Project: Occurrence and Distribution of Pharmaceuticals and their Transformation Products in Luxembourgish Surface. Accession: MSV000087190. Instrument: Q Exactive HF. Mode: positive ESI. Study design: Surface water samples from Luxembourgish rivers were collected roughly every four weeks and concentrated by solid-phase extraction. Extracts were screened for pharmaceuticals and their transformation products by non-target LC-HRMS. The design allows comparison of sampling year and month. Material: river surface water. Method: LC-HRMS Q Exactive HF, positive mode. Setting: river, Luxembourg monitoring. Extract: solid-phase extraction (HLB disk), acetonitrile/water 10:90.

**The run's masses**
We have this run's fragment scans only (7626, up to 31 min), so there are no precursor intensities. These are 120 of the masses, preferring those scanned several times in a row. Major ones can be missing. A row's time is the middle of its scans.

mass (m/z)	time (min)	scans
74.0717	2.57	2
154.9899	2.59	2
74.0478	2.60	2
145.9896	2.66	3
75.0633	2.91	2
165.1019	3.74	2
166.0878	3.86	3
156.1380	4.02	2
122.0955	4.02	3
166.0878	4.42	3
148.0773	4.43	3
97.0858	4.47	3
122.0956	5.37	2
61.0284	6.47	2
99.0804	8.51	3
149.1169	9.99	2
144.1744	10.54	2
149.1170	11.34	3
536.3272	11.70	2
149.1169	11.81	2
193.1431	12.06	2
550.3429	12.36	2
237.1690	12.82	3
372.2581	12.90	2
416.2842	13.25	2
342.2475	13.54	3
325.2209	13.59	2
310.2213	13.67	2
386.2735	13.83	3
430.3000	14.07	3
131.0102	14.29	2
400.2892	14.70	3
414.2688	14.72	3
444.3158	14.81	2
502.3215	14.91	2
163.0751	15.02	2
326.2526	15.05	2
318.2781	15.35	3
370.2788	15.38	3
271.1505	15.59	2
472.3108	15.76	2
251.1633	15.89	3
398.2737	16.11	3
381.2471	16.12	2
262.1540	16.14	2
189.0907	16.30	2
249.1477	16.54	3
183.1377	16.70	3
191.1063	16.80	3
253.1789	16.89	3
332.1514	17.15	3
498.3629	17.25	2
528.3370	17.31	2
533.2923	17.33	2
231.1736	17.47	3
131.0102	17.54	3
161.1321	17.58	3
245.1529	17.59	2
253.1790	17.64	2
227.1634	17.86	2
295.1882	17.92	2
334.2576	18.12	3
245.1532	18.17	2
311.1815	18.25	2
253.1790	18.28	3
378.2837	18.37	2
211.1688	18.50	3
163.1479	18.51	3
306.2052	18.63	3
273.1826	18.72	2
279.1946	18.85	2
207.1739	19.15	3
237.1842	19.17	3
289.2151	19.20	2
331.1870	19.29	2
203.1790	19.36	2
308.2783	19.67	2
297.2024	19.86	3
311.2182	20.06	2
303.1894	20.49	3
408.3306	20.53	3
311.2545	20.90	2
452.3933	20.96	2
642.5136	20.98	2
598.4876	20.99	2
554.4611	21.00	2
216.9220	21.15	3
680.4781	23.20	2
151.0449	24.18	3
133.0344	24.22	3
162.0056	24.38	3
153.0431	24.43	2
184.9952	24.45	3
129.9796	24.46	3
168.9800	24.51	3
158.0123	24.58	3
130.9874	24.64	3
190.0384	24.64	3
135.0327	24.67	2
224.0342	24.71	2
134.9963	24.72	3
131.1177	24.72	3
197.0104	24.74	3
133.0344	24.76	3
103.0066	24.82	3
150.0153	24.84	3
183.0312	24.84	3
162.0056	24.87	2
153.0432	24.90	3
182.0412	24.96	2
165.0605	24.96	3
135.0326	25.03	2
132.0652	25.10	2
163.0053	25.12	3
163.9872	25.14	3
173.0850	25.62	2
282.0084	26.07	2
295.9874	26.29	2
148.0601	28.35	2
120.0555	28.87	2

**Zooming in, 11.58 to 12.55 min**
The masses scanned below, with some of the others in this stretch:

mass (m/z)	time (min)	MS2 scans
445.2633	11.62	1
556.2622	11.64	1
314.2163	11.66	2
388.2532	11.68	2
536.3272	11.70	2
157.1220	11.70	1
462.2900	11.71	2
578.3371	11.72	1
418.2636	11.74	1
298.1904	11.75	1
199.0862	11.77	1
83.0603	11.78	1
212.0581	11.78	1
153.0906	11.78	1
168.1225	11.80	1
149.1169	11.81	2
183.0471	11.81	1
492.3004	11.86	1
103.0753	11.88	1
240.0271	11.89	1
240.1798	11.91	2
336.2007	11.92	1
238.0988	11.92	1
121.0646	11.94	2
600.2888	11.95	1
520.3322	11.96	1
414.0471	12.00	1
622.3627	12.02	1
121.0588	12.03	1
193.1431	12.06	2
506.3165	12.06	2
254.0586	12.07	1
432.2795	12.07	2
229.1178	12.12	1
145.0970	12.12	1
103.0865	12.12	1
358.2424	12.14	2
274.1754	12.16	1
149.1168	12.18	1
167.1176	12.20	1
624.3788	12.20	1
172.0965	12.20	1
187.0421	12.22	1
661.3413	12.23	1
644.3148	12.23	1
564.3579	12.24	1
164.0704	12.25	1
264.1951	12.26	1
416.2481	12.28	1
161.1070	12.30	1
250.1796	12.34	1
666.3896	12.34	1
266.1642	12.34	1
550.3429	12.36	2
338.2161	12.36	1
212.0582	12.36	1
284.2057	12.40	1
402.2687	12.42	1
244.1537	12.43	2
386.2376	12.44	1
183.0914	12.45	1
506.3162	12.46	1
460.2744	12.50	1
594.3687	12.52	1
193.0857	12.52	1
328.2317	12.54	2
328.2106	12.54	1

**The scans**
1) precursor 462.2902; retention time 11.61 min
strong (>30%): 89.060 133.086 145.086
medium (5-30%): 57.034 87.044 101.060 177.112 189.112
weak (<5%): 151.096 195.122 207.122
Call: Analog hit: undecaethylene glycol | OCCOCCOCCOCCOCCOCCOCCOCCOCCOCCOCCO | [M+NH4]+ | delta -58.0419 | -C3H6O. 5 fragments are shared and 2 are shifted. Ion C19H44NO11+, neutral C19H40O11. The scaffold is a hypothesis.
Peak assignments:
  87.044 = C4H7O2+
  89.060 = C4H9O2+
  133.086 = C6H13O3+
  177.112 = C8H17O4+

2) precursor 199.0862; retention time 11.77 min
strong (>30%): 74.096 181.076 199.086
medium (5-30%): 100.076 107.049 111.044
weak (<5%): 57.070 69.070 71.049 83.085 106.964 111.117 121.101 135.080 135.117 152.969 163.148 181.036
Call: Likely formula C12H10N2O ([M+H]+, ion C12H11N2O+).

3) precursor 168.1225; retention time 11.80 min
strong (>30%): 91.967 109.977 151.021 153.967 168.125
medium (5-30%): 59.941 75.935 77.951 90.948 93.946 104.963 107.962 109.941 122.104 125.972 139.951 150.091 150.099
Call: Tentative composition C6H18NO4+. Another ion of the same compound would help confirm this. Some main peaks are unassigned, so the spectrum may be mixed.

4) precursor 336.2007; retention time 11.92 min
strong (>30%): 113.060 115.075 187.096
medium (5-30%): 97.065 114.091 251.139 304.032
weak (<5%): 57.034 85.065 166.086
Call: Likely formula C15H26O7 ([M+NH4]+, ion C15H30NO7+). (p = 0.86).
Peak assignments:
  57.034 = C3H5O+
  97.065 = C6H9O+
  113.060 = C6H9O2+
  115.075 = C6H11O2+
  166.086 = C9H12NO2+
  187.096 = C9H15O4+ loss of C6H15NO3

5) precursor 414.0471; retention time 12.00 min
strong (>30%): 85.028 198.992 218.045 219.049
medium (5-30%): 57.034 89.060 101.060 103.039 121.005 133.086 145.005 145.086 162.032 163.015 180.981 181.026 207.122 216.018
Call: Likely Sucralose, OCC1OC(OC2(CCl)OC(CCl)C(O)C2O)C(O)C(O)C1Cl or a close isomer (C12H19Cl3O8, [M+NH4]+). (p = 0.89). Likely class: Organooxygen compounds.
Peak assignments:
  57.034 = C3H5O+
  85.028 = C4H5O2+
  89.060 = C4H9O2+
  101.060 = C5H9O2+
  103.039 = C4H7O3+
  121.005 = C4H6ClO2+
  133.086 = C6H13O3+
  145.005 = C6H6ClO2+
  145.086 = C7H13O3+
  162.032 = C6H9ClNO2+
  163.015 = C6H8ClO3+
  180.981 = C6H7Cl2O2+
  181.026 = C6H10ClO4+
  198.992 = C6H9Cl2O3+
  207.122 = C9H19O5+
  216.018 = C6H12Cl2NO3+ loss of C6H11ClO5
  219.049 = C8H11O7+
Ranked candidates for C12H19Cl3O8 [M+NH4]+:
  OCC1OC(CCl)(OC2OC(CCl)C(Cl)C(O)C2O)C(O)C1O (4%)
  Sucralose, OCC1OC(OC2(CCl)OC(CCl)C(O)C2O)C(O)C(O)C1Cl (4%)
  OC1C(CCl)OC(OC2(CCl)OC(CCl)C(O)C2O)C(O)C1O (3%)
  none of these (89%)

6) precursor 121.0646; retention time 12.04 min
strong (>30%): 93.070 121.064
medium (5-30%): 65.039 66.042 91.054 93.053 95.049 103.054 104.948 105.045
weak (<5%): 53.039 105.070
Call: Mass differences fit H2O to 103.054, CO to 93.070, CH2O to 91.054. Fragments with one fitting formula: 105.070 C8H9+, 105.045 C6H5N2+, 103.054 C8H7+, 93.070 C7H9+, 91.054 C7H7+, 65.039 C5H5+, 53.039 C4H5+. Commonly read as 91.054 (benzyl or tropylium), though other structures fit. Formula: undetermined. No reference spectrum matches.

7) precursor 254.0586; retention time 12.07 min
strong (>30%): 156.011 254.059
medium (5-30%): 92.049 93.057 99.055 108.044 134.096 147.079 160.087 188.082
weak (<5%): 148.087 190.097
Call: Likely formula C10H11N3O3S ([M+H]+, ion C10H12N3O3S+). (p = 0.99). Likely class: Benzene and substituted derivatives.
Peak assignments:
  92.049 = C6H6N+ loss of C4H6N2O3S
  93.057 = C6H7N+•
  99.055 = C4H7N2O+ loss of C6H5NO2S
  108.044 = C6H6NO+ loss of C4H6N2O2S
  134.096 = C9H12N+ loss of CN2O3S
  147.079 = C8H9N3+•
  156.011 = C6H6NO2S+ loss of C4H6N2O
  160.087 = C9H10N3+ loss of CH2O3S
  188.082 = C10H10N3O+ loss of H2O2S
  254.059 = C10H12N3O3S+ precursor

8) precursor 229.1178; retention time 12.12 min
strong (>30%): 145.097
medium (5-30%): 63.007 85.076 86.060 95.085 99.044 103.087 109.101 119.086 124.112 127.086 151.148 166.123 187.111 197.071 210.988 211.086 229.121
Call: Tetraacetylethylenediamine, CC(=O)N(CCN(C(C)=O)C(C)=O)C(C)=O; C10H16N2O4, [M+H]+. No standard was run. (p = 0.91). Likely class: Carboxylic acids and derivatives.
Peak assignments:
  85.076 = C4H9N2+ loss of C6H8O4
  86.060 = C4H8NO+ loss of C6H9NO3
  95.085 = C7H11+ loss of C3H6N2O4
  99.044 = C5H7O2+ loss of C5H10N2O2
  103.087 = C4H11N2O+ loss of C6H6O3
  109.101 = C8H13+ loss of C2H4N2O4
  119.086 = C9H11+ loss of CH6N2O4
  124.112 = C8H14N+ loss of C2H3NO4
  127.086 = C6H11N2O+ loss of C4H6O3
  145.097 = C6H13N2O2+ loss of C4H4O2
  229.121 = C10H17N2O4+ precursor
Ranked candidates for C10H16N2O4 [M+H]+:
  Tetraacetylethylenediamine, CC(=O)N(CCN(C(C)=O)C(C)=O)C(C)=O (91%)
  none of these (9%)

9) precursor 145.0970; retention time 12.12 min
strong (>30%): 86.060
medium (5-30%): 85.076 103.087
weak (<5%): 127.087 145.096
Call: The ion is C6H13N2O2+. (p = 1.00). Likely class: Carboxylic acids and derivatives. Possibly formed in the source.
Peak assignments:
  85.076 = C4H9N2+ loss of C2H4O2
  86.060 = C4H8NO+ loss of C2H5NO
  103.087 = C4H11N2O+ loss of C2H2O
  145.096 = C6H13N2O2+ precursor

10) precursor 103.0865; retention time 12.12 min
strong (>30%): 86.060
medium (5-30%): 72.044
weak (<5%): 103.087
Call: The ion is C4H11N2O+. (p = 0.99).
Peak assignments:
  72.044 = C3H6NO+ loss of CH5N
  86.060 = C4H8NO+ loss of NH3
  103.087 = C4H11N2O+ precursor

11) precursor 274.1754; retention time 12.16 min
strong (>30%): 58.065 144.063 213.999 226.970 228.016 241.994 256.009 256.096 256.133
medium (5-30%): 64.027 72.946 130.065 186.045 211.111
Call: Fragments with one fitting formula: 58.065 C3H8N+. Formula: undetermined. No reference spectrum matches.

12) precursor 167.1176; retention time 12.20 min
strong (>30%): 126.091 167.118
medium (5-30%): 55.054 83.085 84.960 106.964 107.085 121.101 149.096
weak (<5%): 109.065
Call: The ion is C9H15N2O+. (p = 1.00).
Peak assignments:
  55.054 = C4H7+ loss of C5H8N2O
  83.085 = C6H11+ loss of C3H4N2O
  107.085 = C8H11+ loss of CH4N2O
  109.065 = C7H9O+ loss of C2H6N2
  126.091 = C7H12NO+ loss of C2H3N
  167.118 = C9H15N2O+ precursor

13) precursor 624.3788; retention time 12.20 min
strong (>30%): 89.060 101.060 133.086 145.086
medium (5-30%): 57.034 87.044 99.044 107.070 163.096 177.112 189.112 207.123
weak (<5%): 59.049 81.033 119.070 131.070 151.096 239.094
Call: Likely formula C26H54O15 ([M+NH4]+, ion C26H58NO15+). (p = 0.96).
Peak assignments:
  57.034 = C3H5O+
  87.044 = C4H7O2+
  89.060 = C4H9O2+
  99.044 = C5H7O2+
  101.060 = C5H9O2+
  107.070 = C4H11O3+
  119.070 = C5H11O3+
  133.086 = C6H13O3+
  145.086 = C7H13O3+
  163.096 = C7H15O4+
  177.112 = C8H17O4+
  189.112 = C9H17O4+
  207.123 = C9H19O5+

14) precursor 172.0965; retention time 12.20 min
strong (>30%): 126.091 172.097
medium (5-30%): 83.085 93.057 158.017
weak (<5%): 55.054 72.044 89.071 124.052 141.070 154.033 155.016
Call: The ion is C8H14NO3+. Possibly formed in the source. (p = 1.00).
Peak assignments:
  83.085 = C6H11+ loss of C2H3NO3
  93.057 = C6H7N+•
  126.091 = C7H12NO+ loss of CH2O2
  172.097 = C8H14NO3+ precursor

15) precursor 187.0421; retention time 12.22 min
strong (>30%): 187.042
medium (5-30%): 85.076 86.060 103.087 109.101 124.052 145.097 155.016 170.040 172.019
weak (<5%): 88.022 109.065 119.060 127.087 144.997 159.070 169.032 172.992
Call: Likely formula C8H10O3S ([M+H]+, ion C8H11O3S+).

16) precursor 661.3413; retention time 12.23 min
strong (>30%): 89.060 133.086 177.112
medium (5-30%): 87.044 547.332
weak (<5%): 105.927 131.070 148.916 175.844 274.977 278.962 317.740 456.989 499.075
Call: Tentative composition C24H57N2O16S+. Another ion of the same compound would help confirm this. (p = 0.77).
Peak assignments:
  87.044 = C4H7O2+
  89.060 = C4H9O2+
  133.086 = C6H13O3+
  177.112 = C8H17O4+

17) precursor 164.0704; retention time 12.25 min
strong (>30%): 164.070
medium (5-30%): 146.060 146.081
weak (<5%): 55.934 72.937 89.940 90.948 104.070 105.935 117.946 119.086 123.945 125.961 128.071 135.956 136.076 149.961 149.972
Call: Likely formula C9H9NO2 ([M+H]+, ion C9H10NO2+). (p = 0.93).
Peak assignments:
  136.076 = C8H10NO+ loss of CO
  146.060 = C9H8NO+ loss of H2O
  164.070 = C9H10NO2+ precursor
Ranked candidates for C9H9NO2 [M+H]+:
  CN1CC2=C(C(=O)CC=C2)C1=O (9%)
  3-hydroxy-3-methyloxindole, CC1(O)C(=O)Nc2ccccc21 (9%)
  3-hydroxy-4-methylidene-3,3a-dihydro-1H-indol-2-one, C=C1C=CC=C2NC(=O)C(O)C12 (7%)
  none of these (75%)

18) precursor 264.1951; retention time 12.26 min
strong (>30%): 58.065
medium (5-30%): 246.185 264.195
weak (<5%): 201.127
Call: [M+H]+, C16H25NO2, CN(C)CC(c1ccc(O)cc1)C1(O)CCCCC1, Desvenlafaxine [level 2].
Peak assignments:
  58.065 = C3H8N+ dimethyliminium
  201.127 = C14H17O+
  246.185 = C16H24NO+ loss of H2O
  264.195 = C16H26NO2+ precursor

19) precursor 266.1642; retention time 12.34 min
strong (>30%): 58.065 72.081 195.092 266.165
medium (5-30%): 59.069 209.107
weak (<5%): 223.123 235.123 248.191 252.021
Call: Likely Mirtazapine, CN1CCN2c3ncccc3Cc3ccccc3C2C1 (C17H19N3, [M+H]+). (p = 0.77).
Peak assignments:
  58.065 = C3H8N+
  72.081 = C4H10N+ loss of C13H10N2
  195.092 = C13H11N2+ loss of C4H9N
  209.107 = C14H13N2+ loss of C3H7N
  266.165 = C17H20N3+ precursor
Ranked candidates for C17H19N3 [M+H]+:
  Mirtazapine, CN1CCN2c3ncccc3Cc3ccccc3C2C1 (77%)
  CC1CN2c3cccnc3Cc3ccccc3C2CN1 (6%)
  none of these (17%)

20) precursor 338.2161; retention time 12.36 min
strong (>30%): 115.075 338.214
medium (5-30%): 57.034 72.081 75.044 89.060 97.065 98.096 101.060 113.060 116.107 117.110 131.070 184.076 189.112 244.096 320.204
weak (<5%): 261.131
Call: Likely formula C15H31NO7 ([M+H]+, ion C15H32NO7+). (p = 0.75).
Peak assignments:
  57.034 = C3H5O+
  72.081 = C4H10N+
  75.044 = C3H7O2+
  89.060 = C4H9O2+
  97.065 = C6H9O+
  98.096 = C6H12N+
  101.060 = C5H9O2+
  113.060 = C6H9O2+
  115.075 = C6H11O2+
  116.107 = C6H14NO+
  131.070 = C6H11O3+
  189.112 = C9H17O4+ loss of C6H15NO3
  338.214 = C15H32NO7+ precursor

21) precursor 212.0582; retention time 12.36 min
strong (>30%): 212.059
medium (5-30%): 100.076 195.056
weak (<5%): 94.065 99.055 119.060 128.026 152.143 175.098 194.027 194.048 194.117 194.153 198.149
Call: Mass differences fit H2O to 194.048. Formula candidates: C9H11ClN3O+, score 0.87; C6H14NO5S+, score 0.13. The first would be C9H10ClN3O as [M+H]+. Assuming C9H11ClN3O+: assigned ions: 194.048 C9H9ClN3+, 128.026 C6H7ClN+, 119.060 C7H7N2+, 100.076 C5H10NO+, 99.055 C4H7N2O+, 94.065 C6H8N+. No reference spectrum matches.

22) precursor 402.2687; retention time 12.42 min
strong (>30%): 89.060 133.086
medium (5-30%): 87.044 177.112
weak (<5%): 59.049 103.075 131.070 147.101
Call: Likely formula C17H36O9 ([M+NH4]+, ion C17H40NO9+). (p = 0.99). Likely class: Organooxygen compounds.
Peak assignments:
  59.049 = C3H7O+
  87.044 = C4H7O2+
  89.060 = C4H9O2+
  133.086 = C6H13O3+
  177.112 = C8H17O4+
Ranked candidates for C17H36O9 [M+NH4]+:
  COCCOCCOCCOCCOCCOCCOCCOCCO (23%)
  OCCOCCOCCOCCCOCCOCCOCCOCCO (in silico) (6%)
  OCCOCCOCCCOCCOCCOCCOCCOCCO (in silico) (3%)
  none of these (68%)

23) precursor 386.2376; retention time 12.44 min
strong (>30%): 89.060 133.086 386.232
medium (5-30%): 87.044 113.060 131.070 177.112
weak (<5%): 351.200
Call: Likely formula C16H32O9 ([M+NH4]+, ion C16H36NO9+). (p = 0.99).
Peak assignments:
  87.044 = C4H7O2+
  89.060 = C4H9O2+
  113.060 = C6H9O2+
  131.070 = C6H11O3+
  133.086 = C6H13O3+
  177.112 = C8H17O4+

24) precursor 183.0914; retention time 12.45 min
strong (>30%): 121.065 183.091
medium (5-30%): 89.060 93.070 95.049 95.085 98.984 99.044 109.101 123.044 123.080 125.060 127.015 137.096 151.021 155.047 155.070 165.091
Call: Fragments with one fitting formula: 109.101 C8H13+, 89.060 C4H9O2+. Commonly read as 89.060 (polyethylene glycol unit), though other structures fit. Formula: undetermined. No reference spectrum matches.

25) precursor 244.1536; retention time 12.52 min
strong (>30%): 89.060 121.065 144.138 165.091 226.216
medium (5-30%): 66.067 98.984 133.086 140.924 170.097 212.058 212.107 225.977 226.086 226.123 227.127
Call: Tentative composition C12H22NO4+. (p = 0.80).
Peak assignments:
  89.060 = C4H9O2+ loss of C8H13NO2
  121.065 = C8H9O+
  133.086 = C6H13O3+ loss of C6H9NO
  144.138 = C8H18NO+ loss of C4H4O3
  165.091 = C10H13O2+

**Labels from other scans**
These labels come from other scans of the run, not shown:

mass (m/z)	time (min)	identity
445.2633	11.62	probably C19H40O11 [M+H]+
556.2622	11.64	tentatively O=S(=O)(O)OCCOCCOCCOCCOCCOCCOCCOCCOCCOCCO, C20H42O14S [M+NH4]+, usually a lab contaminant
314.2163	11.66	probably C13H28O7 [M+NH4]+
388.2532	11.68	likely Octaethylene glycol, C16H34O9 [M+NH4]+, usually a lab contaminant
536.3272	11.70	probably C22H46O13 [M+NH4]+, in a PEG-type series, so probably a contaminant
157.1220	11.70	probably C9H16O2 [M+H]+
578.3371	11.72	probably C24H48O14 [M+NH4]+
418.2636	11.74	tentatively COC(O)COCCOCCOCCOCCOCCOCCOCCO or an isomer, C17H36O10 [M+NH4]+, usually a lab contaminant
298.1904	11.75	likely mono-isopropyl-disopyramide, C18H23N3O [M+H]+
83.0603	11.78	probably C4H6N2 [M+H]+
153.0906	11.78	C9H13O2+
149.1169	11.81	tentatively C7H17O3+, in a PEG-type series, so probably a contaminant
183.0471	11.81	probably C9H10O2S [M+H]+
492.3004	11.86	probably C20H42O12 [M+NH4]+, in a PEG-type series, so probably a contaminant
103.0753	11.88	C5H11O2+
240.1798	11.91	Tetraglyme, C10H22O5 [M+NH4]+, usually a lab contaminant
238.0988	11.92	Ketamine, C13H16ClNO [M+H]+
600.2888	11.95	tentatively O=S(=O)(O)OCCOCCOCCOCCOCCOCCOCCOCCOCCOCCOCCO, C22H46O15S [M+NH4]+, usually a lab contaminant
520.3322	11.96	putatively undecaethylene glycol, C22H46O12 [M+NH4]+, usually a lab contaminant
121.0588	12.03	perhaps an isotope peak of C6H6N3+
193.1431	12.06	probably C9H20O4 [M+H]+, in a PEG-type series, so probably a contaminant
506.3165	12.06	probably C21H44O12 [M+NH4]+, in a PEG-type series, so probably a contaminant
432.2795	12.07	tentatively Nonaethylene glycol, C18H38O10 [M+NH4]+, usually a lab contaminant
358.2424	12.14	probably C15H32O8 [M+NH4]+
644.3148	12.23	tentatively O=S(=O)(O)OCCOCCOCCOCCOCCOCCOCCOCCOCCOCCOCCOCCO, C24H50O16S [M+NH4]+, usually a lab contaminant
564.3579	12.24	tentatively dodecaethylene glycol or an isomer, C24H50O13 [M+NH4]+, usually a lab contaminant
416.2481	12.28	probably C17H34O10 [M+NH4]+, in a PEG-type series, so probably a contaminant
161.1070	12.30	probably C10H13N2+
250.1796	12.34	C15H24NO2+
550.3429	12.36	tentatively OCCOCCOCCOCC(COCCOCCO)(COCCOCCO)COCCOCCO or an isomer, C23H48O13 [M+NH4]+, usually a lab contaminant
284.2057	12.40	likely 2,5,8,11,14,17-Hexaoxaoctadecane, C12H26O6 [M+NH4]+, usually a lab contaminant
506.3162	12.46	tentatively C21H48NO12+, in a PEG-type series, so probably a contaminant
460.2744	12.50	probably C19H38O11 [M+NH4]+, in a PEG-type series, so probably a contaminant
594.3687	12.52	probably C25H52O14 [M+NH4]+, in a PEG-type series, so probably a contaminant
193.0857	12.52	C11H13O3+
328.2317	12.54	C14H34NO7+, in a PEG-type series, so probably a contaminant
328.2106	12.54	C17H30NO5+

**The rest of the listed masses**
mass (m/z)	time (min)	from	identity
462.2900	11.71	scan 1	probably C19H40O11 [M+NH4]+, in a PEG-type series, so probably a contaminant
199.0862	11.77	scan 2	probably C12H10N2O [M+H]+
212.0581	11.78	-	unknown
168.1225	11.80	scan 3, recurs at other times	tentatively C6H18NO4+ (the spectrum may be mixed) (perhaps background, or a peak's tail)
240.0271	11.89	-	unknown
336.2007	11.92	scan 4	probably C15H26O7 [M+NH4]+
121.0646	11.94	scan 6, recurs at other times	unknown (perhaps background, or a peak's tail)
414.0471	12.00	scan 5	likely Sucralose or an isomer, C12H19Cl3O8 [M+NH4]+
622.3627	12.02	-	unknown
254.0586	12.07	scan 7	probably C10H11N3O3S [M+H]+
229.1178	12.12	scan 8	Tetraacetylethylenediamine, C10H16N2O4 [M+H]+
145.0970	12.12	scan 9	C6H13N2O2+
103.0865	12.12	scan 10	C4H11N2O+
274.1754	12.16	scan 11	unknown
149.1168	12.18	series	probably an ethoxylated polymer, one of a series with steps of C2H4O
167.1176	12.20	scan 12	C9H15N2O+
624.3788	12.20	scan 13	probably C26H54O15 [M+NH4]+, in a PEG-type series, so probably a contaminant
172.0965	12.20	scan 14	C8H14NO3+
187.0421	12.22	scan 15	probably C8H10O3S [M+H]+
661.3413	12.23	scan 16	tentatively C24H57N2O16S+
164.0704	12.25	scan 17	probably C9H9NO2 [M+H]+
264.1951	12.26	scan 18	putatively Desvenlafaxine, C16H25NO2 [M+H]+
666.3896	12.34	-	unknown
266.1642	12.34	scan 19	likely Mirtazapine, C17H19N3 [M+H]+
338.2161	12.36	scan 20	probably C15H31NO7 [M+H]+
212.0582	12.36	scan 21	unknown
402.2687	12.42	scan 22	probably C17H36O9 [M+NH4]+
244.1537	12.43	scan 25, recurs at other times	tentatively C12H22NO4+ (perhaps background, or a peak's tail)
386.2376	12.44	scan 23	probably C16H32O9 [M+NH4]+, in a PEG-type series, so probably a contaminant
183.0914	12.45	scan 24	unknown